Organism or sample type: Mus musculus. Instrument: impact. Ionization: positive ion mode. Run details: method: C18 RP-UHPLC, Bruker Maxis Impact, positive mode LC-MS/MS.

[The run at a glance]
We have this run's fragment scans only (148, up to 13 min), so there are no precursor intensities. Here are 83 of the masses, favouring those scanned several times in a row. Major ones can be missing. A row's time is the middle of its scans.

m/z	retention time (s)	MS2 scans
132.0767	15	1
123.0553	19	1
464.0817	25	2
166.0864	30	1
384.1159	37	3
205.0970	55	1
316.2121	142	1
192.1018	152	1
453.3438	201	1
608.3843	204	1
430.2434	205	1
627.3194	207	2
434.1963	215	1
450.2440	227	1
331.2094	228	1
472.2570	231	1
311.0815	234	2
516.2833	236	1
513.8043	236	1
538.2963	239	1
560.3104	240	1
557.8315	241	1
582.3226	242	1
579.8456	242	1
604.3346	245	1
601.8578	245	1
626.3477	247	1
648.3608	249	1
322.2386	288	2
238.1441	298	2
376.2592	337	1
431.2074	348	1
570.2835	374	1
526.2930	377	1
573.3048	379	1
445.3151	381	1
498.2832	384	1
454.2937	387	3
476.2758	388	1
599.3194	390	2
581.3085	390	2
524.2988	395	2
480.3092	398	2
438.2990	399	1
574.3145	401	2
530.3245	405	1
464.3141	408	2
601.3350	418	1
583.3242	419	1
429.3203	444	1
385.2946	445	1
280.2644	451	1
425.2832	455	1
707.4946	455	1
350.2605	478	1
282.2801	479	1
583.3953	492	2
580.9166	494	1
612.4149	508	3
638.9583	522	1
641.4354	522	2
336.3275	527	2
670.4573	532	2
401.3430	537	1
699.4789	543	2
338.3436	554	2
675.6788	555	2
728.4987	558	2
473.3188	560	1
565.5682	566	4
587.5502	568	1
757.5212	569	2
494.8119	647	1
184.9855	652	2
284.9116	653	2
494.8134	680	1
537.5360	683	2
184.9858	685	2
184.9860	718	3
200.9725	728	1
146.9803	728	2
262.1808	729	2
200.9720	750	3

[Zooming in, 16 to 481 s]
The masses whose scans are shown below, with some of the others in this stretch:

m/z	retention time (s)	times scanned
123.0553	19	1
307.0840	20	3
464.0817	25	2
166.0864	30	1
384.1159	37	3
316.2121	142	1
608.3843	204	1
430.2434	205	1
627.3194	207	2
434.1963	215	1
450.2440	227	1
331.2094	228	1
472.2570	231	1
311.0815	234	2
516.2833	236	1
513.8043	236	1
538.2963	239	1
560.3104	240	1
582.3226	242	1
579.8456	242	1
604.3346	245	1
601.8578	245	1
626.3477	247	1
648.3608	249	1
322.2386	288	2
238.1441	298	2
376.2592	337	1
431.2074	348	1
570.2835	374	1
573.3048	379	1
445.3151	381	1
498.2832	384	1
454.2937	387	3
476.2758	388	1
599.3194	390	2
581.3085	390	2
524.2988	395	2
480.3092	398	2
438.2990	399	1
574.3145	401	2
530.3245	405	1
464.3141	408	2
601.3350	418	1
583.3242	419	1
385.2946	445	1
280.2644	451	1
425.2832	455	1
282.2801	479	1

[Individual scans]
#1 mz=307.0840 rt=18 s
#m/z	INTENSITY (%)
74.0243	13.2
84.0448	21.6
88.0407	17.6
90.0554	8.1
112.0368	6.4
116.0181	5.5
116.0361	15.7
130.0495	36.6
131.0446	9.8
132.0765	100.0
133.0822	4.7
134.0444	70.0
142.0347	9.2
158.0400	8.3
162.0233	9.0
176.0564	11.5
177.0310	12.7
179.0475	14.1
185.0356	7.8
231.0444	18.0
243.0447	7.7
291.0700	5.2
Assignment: By mass alone: 90.0554 C3H8NO2+, 84.0448 C4H6NO+, 74.0243 C2H4NO2+.

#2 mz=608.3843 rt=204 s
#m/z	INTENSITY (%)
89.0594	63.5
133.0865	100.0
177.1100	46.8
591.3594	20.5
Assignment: Assigned product ions: 591.3594 C26H55O14+, 133.0865 C6H13O3+, 89.0594 C4H9O2+. [M+NH4]+ of C26H54O14, probably HO-PEG13-OH, OCCOCCOCCOCCOCCOCCOCCOCCOCCOCCOCCOCCOCCO. Confidence 0.75. Likely class: Organooxygen compounds.
Possible structures for C26H54O14 [M+NH4]+ (probability): 0.75 HO-PEG13-OH, OCCOCCOCCOCCOCCOCCOCCOCCOCCOCCOCCOCCOCCO | 0.25 something else

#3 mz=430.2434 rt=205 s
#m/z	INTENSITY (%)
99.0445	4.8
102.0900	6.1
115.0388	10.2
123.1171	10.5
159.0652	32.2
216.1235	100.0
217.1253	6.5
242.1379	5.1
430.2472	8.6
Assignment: Fragments: 216.1235 C10H18NO4+, 159.0652 C7H11O4+, 123.1171 C9H15+, 115.0388 C5H7O3+. [M+H]+ of C21H35NO8, probably COC(=O)CCC(=O)OCCN1C(C)(C)CC(OC(=O)CCC(=O)OC)CC1(C)C. Confidence 0.78. Likely class: Carboxylic acids and derivatives.
Possible structures for C21H35NO8 [M+H]+ (probability): 0.78 COC(=O)CCC(=O)OCCN1C(C)(C)CC(OC(=O)CCC(=O)OC)CC1(C)C | 0.22 something else

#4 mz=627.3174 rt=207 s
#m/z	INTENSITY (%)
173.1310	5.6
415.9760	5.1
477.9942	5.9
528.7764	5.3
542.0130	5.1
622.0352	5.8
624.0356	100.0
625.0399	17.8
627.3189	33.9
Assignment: Best ion formula, uncertain: C31H43N6O8+. A better scan would help confirm this. Some main peaks are unassigned, so the spectrum may be mixed.

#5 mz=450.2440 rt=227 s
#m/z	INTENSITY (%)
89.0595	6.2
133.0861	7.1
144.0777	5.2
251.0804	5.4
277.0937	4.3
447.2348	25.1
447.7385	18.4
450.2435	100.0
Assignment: By mass alone: 133.0861 C6H13O3+, 89.0595 C4H9O2+.

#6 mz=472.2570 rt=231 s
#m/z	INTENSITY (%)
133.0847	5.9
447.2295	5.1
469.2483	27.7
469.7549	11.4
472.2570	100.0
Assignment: Best ion formula, uncertain: C24H34N5O5+. This ion alone may not settle the call.

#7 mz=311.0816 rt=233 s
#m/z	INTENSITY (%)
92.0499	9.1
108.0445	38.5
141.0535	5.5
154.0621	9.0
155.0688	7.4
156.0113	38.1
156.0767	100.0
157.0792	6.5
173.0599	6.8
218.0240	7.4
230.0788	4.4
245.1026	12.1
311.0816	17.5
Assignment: [M+H]+ of C12H14N4O4S, probably Sulfadimethoxine, COc1cc(NS(=O)(=O)c2ccc(N)cc2)nc(OC)n1. Confidence 0.79. Likely class: Benzene and substituted derivatives.
Possible structures for C12H14N4O4S [M+H]+ (probability): 0.79 Sulfadimethoxine, COc1cc(NS(=O)(=O)c2ccc(N)cc2)nc(OC)n1 | 0.09 sulphamoprine, COc1cc(OC)nc(NS(=O)(=O)c2ccc(N)cc2)n1 | 0.05 Sulfadoxine, COc1ncnc(NS(=O)(=O)c2ccc(N)cc2)c1OC | 0.07 something else

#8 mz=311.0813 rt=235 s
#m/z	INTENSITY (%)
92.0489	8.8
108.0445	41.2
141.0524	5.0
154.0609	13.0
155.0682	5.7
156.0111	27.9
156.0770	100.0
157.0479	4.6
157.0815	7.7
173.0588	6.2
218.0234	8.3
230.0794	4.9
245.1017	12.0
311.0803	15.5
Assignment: Peaks explained: 218.0234 C6H8N3O4S+, 156.0770 C6H10N3O2+, 156.0111 C6H6NO2S+, 154.0609 C6H8N3O2+, 108.0445 C6H6NO+, 92.0489 C6H6N+. [M+H]+ of C12H14N4O4S, probably Sulfadimethoxine, COc1cc(NS(=O)(=O)c2ccc(N)cc2)nc(OC)n1. Confidence 0.79. Likely class: Benzene and substituted derivatives.
Possible structures for C12H14N4O4S [M+H]+ (probability): 0.79 Sulfadimethoxine, COc1cc(NS(=O)(=O)c2ccc(N)cc2)nc(OC)n1 | 0.09 sulphamoprine, COc1cc(OC)nc(NS(=O)(=O)c2ccc(N)cc2)n1 | 0.05 Sulfadoxine, COc1ncnc(NS(=O)(=O)c2ccc(N)cc2)c1OC | 0.07 something else

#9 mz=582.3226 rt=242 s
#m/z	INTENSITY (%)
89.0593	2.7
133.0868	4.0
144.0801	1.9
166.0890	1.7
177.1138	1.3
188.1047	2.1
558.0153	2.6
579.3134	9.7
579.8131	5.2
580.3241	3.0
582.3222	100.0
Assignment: By mass alone: 144.0801 C10H10N+, 89.0593 C4H9O2+.

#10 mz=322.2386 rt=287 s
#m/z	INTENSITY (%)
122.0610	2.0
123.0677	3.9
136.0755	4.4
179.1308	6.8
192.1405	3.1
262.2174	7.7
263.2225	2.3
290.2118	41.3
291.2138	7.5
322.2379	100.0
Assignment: Losses from the precursor: CH4O to 290.2118, C2H4O2 to 262.2174. Fragment formulas: 290.2118 C18H28NO2+, 262.2174 C17H28NO+, 136.0755 C8H10NO+, 122.0610 C7H8NO+. Tentatively methyl 12-(5-hydroxy-6-methyl-2-pyridinyl)dodecanoate, COC(=O)CCCCCCCCCCCc1ccc(O)c(C)n1 or a related isomer (C19H31NO3, [M+H]+). Confidence 0.51.
Possible structures for C19H31NO3 [M+H]+ (probability): 0.27 methyl 12-(5-hydroxy-6-methyl-2-pyridinyl)dodecanoate, COC(=O)CCCCCCCCCCCc1ccc(O)c(C)n1 | 0.73 something else

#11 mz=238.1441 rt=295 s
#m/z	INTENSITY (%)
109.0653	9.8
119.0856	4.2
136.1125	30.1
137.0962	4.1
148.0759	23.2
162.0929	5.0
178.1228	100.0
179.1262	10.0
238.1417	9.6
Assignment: Losses from the precursor: C2H4O2 to 178.1228. Fragments: 178.1228 C11H16NO+, 148.0759 C9H10NO+, 137.0962 C9H13O+, 136.1125 C9H14N+, 119.0856 C9H11+, 109.0653 C7H9O+. C13H20NO3+; most likely C13H19NO3 as [M+H]+. No structure assigned. Confidence 0.85.

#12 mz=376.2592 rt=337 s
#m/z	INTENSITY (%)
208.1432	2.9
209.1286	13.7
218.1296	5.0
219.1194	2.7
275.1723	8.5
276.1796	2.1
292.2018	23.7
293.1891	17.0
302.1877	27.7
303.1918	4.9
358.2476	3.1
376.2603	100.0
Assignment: Losses from the precursor: H2O to 358.2476. Fragments: 358.2476 C21H32N3O2+, 292.2018 C16H26N3O2+, 218.1296 C12H16N3O+, 209.1286 C11H17N2O2+. Tentatively CC(C)(C)C(=O)Nc1cc(NC(=O)C(C)(C)C)cc(NC(=O)C(C)(C)C)c1 (C21H33N3O3, [M+H]+). Confidence 0.70. Likely class: Benzene and substituted derivatives.
Possible structures for C21H33N3O3 [M+H]+ (probability): 0.70 CC(C)(C)C(=O)Nc1cc(NC(=O)C(C)(C)C)cc(NC(=O)C(C)(C)C)c1 | 0.30 something else

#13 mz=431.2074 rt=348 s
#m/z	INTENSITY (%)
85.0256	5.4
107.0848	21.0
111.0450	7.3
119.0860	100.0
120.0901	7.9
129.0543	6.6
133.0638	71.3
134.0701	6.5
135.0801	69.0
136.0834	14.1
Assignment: Assigned product ions: 135.0801 C9H11O+, 133.0638 C9H9O+, 119.0860 C9H11+, 107.0848 C8H11+. Best ion formula, uncertain: C24H31O7+. Confidence 0.58.

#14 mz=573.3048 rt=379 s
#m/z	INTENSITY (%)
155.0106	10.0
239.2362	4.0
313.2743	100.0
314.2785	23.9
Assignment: Assigned product ions: 313.2743 C19H37O3+, 155.0106 C3H8O5P+. Likely the lipid LPI 16:0 (C25H49O12P, [M+H]+). Confidence 0.90.

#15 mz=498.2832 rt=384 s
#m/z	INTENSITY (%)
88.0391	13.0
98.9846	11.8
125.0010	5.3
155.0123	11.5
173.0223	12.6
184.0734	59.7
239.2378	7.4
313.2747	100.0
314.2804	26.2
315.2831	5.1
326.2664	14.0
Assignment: Peaks explained: 313.2747 C19H37O3+, 184.0734 C5H15NO4P+. A weak lead: LPS 16:0, C22H44NO9P, [M+H]+. Confidence 0.69.

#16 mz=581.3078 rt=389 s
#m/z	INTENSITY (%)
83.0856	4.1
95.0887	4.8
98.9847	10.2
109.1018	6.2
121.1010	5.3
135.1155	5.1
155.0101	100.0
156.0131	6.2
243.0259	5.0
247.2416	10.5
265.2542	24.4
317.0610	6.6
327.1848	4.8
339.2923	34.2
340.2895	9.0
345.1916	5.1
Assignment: A weak lead: LPI 18:1, C27H51O12P, [M+H-H2O]+. Confidence 0.53.

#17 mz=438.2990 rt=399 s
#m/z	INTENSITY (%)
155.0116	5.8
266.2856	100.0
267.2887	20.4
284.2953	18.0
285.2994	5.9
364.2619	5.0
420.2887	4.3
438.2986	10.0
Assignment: Composition C21H45NO6P+; not identified further. A better scan would help confirm this.

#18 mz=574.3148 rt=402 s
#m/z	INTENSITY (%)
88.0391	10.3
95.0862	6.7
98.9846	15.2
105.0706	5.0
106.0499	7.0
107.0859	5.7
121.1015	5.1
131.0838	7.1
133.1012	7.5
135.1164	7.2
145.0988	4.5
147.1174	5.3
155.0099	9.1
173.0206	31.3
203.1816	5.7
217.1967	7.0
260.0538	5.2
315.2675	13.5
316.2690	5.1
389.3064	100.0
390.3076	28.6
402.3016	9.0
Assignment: Peaks explained: 389.3064 C25H41O3+, 173.0206 C3H10O6P+. A weak lead: LPS 22:4, C28H48NO9P, [M+H]+. Confidence 0.59.

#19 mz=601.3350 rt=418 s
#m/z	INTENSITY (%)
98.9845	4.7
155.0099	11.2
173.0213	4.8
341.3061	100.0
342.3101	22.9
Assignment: Fragment formulas: 341.3061 C21H41O3+, 155.0099 C3H8O5P+. Likely the lipid LPI 18:0 (C27H53O12P, [M+H]+). Confidence 0.78.

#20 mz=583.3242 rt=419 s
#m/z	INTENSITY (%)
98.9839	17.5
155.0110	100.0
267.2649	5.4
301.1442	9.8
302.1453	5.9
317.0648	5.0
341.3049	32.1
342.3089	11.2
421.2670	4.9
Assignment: Appears at about the same time as scan 19, and together they fit one molecule, C27H53O12P, as [M+H]+ there and [M+H-H2O]+ here. Peaks explained: 341.3049 C21H41O3+, 155.0110 C3H8O5P+. Likely the lipid LPI 18:0 (C27H53O12P, [M+H-H2O]+). Confidence 0.77.

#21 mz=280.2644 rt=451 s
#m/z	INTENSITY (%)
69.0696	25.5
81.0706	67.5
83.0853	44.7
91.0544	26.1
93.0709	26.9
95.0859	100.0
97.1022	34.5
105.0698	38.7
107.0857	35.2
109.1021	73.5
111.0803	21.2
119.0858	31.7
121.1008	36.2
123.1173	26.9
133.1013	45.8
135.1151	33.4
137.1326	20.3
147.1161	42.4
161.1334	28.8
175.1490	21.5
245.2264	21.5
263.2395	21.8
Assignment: Losses from the precursor: H2O + NH3 to 245.2264. Fragment formulas: 147.1161 C11H15+, 133.1013 C10H13+, 109.1021 C8H13+, 95.0859 C7H11+, 83.0853 C6H11+, 81.0706 C6H9+. A weak lead: FA 18:2 amide, C18H33NO, [M+H]+. Confidence 0.65.

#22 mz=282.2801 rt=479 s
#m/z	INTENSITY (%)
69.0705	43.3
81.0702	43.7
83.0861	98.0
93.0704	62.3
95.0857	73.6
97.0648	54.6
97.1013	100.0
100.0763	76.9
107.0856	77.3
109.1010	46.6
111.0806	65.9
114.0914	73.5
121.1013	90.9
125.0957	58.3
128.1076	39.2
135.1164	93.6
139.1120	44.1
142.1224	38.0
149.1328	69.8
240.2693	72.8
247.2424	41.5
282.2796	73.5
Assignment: Losses from the precursor: H2O + NH3 to 247.2424, C2H2O to 240.2693. Fragments: 135.1164 C10H15+, 121.1013 C9H13+, 97.1013 C7H13+, 83.0861 C6H11+. A weak lead: FA 18:1 amide, C18H35NO, [M+H]+. Confidence 0.51.

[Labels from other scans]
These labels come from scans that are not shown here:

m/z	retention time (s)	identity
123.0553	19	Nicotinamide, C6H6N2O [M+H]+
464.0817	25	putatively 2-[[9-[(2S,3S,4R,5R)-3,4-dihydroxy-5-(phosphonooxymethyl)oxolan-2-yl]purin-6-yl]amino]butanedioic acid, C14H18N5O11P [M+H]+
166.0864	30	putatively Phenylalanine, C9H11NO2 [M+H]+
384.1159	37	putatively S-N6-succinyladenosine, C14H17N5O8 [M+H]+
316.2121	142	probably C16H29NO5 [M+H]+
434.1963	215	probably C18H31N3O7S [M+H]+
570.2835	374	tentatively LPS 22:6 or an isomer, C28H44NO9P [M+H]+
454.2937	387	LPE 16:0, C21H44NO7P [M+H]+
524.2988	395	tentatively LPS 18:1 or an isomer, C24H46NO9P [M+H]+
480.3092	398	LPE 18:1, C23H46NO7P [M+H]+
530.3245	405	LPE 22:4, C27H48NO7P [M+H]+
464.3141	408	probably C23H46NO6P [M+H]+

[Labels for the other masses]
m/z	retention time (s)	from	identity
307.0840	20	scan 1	unassigned
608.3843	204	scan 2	likely HO-PEG13-OH, C26H54O14 [M+NH4]+, usually a lab contaminant
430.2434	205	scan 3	likely COC(=O)CCC(=O)OCCN1C(C)(C)CC(OC(=O)CCC(=O)OC)CC1(C)C, C21H35NO8 [M+H]+, usually a lab contaminant
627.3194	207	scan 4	tentatively C31H43N6O8+ (the spectrum may be mixed)
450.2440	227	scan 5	unassigned
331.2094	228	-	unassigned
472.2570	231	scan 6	tentatively C24H34N5O5+
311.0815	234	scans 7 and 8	likely Sulfadimethoxine, C12H14N4O4S [M+H]+, often an added standard
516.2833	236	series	likely a PEG-type polymer or detergent, one of a series 44.026 Da apart in neutral mass
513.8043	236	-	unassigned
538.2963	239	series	likely a PEG-type polymer or detergent, one of a series 44.026 Da apart in neutral mass
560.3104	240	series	likely a PEG-type polymer or detergent, one of a series 44.026 Da apart in neutral mass
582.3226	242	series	likely a PEG-type polymer or detergent, one of a series 44.026 Da apart in neutral mass
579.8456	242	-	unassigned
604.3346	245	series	likely a PEG-type polymer or detergent, one of a series 44.026 Da apart in neutral mass
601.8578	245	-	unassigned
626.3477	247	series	likely a PEG-type polymer or detergent, one of a series 44.026 Da apart in neutral mass
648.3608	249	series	likely a PEG-type polymer or detergent, one of a series 44.026 Da apart in neutral mass
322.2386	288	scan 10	tentatively methyl 12-(5-hydroxy-6-methyl-2-pyridinyl)dodecanoate or an isomer, C19H31NO3 [M+H]+
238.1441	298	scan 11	probably C13H19NO3 [M+H]+
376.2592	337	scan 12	tentatively CC(C)(C)C(=O)Nc1cc(NC(=O)C(C)(C)C)cc(NC(=O)C(C)(C)C)c1, C21H33N3O3 [M+H]+, usually a lab contaminant
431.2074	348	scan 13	tentatively C24H31O7+
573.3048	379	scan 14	likely LPI 16:0, C25H49O12P [M+H]+
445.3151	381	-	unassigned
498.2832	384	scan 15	tentatively LPS 16:0, C22H44NO9P [M+H]+
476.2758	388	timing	probably [M+Na]+ of the molecule that gives 454.2937 (LPE 16:0)
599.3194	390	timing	probably [M+H]+ of the molecule that gives 581.3085 (tentatively LPI 18:1)
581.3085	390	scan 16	tentatively LPI 18:1, C27H51O12P [M+H-H2O]+
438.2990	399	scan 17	probably C21H45NO6P+
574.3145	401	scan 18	tentatively LPS 22:4, C28H48NO9P [M+H]+
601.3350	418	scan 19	likely LPI 18:0, C27H53O12P [M+H]+
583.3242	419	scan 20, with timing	probably [M+H-H2O]+ of the molecule that gives 601.3350 (likely LPI 18:0)
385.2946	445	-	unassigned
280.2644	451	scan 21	tentatively FA 18:2 amide, C18H33NO [M+H]+
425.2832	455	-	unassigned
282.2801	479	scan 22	tentatively FA 18:1 amide, C18H35NO [M+H]+, usually a lab contaminant

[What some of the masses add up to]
- At 387 s, 2 masses probably come from one molecule, LPE 16:0 (C21H44NO7P): 454.2937 [M+H]+ and 476.2758 [M+Na]+.
- At 390 s, 2 masses probably come from one molecule, tentatively LPI 18:1 (C27H51O12P): 581.3085 [M+H-H2O]+ and 599.3194 [M+H]+.
- At 418 s, 2 masses probably come from one molecule, likely LPI 18:0 (C27H53O12P): 601.3350 [M+H]+ and 583.3242 [M+H-H2O]+.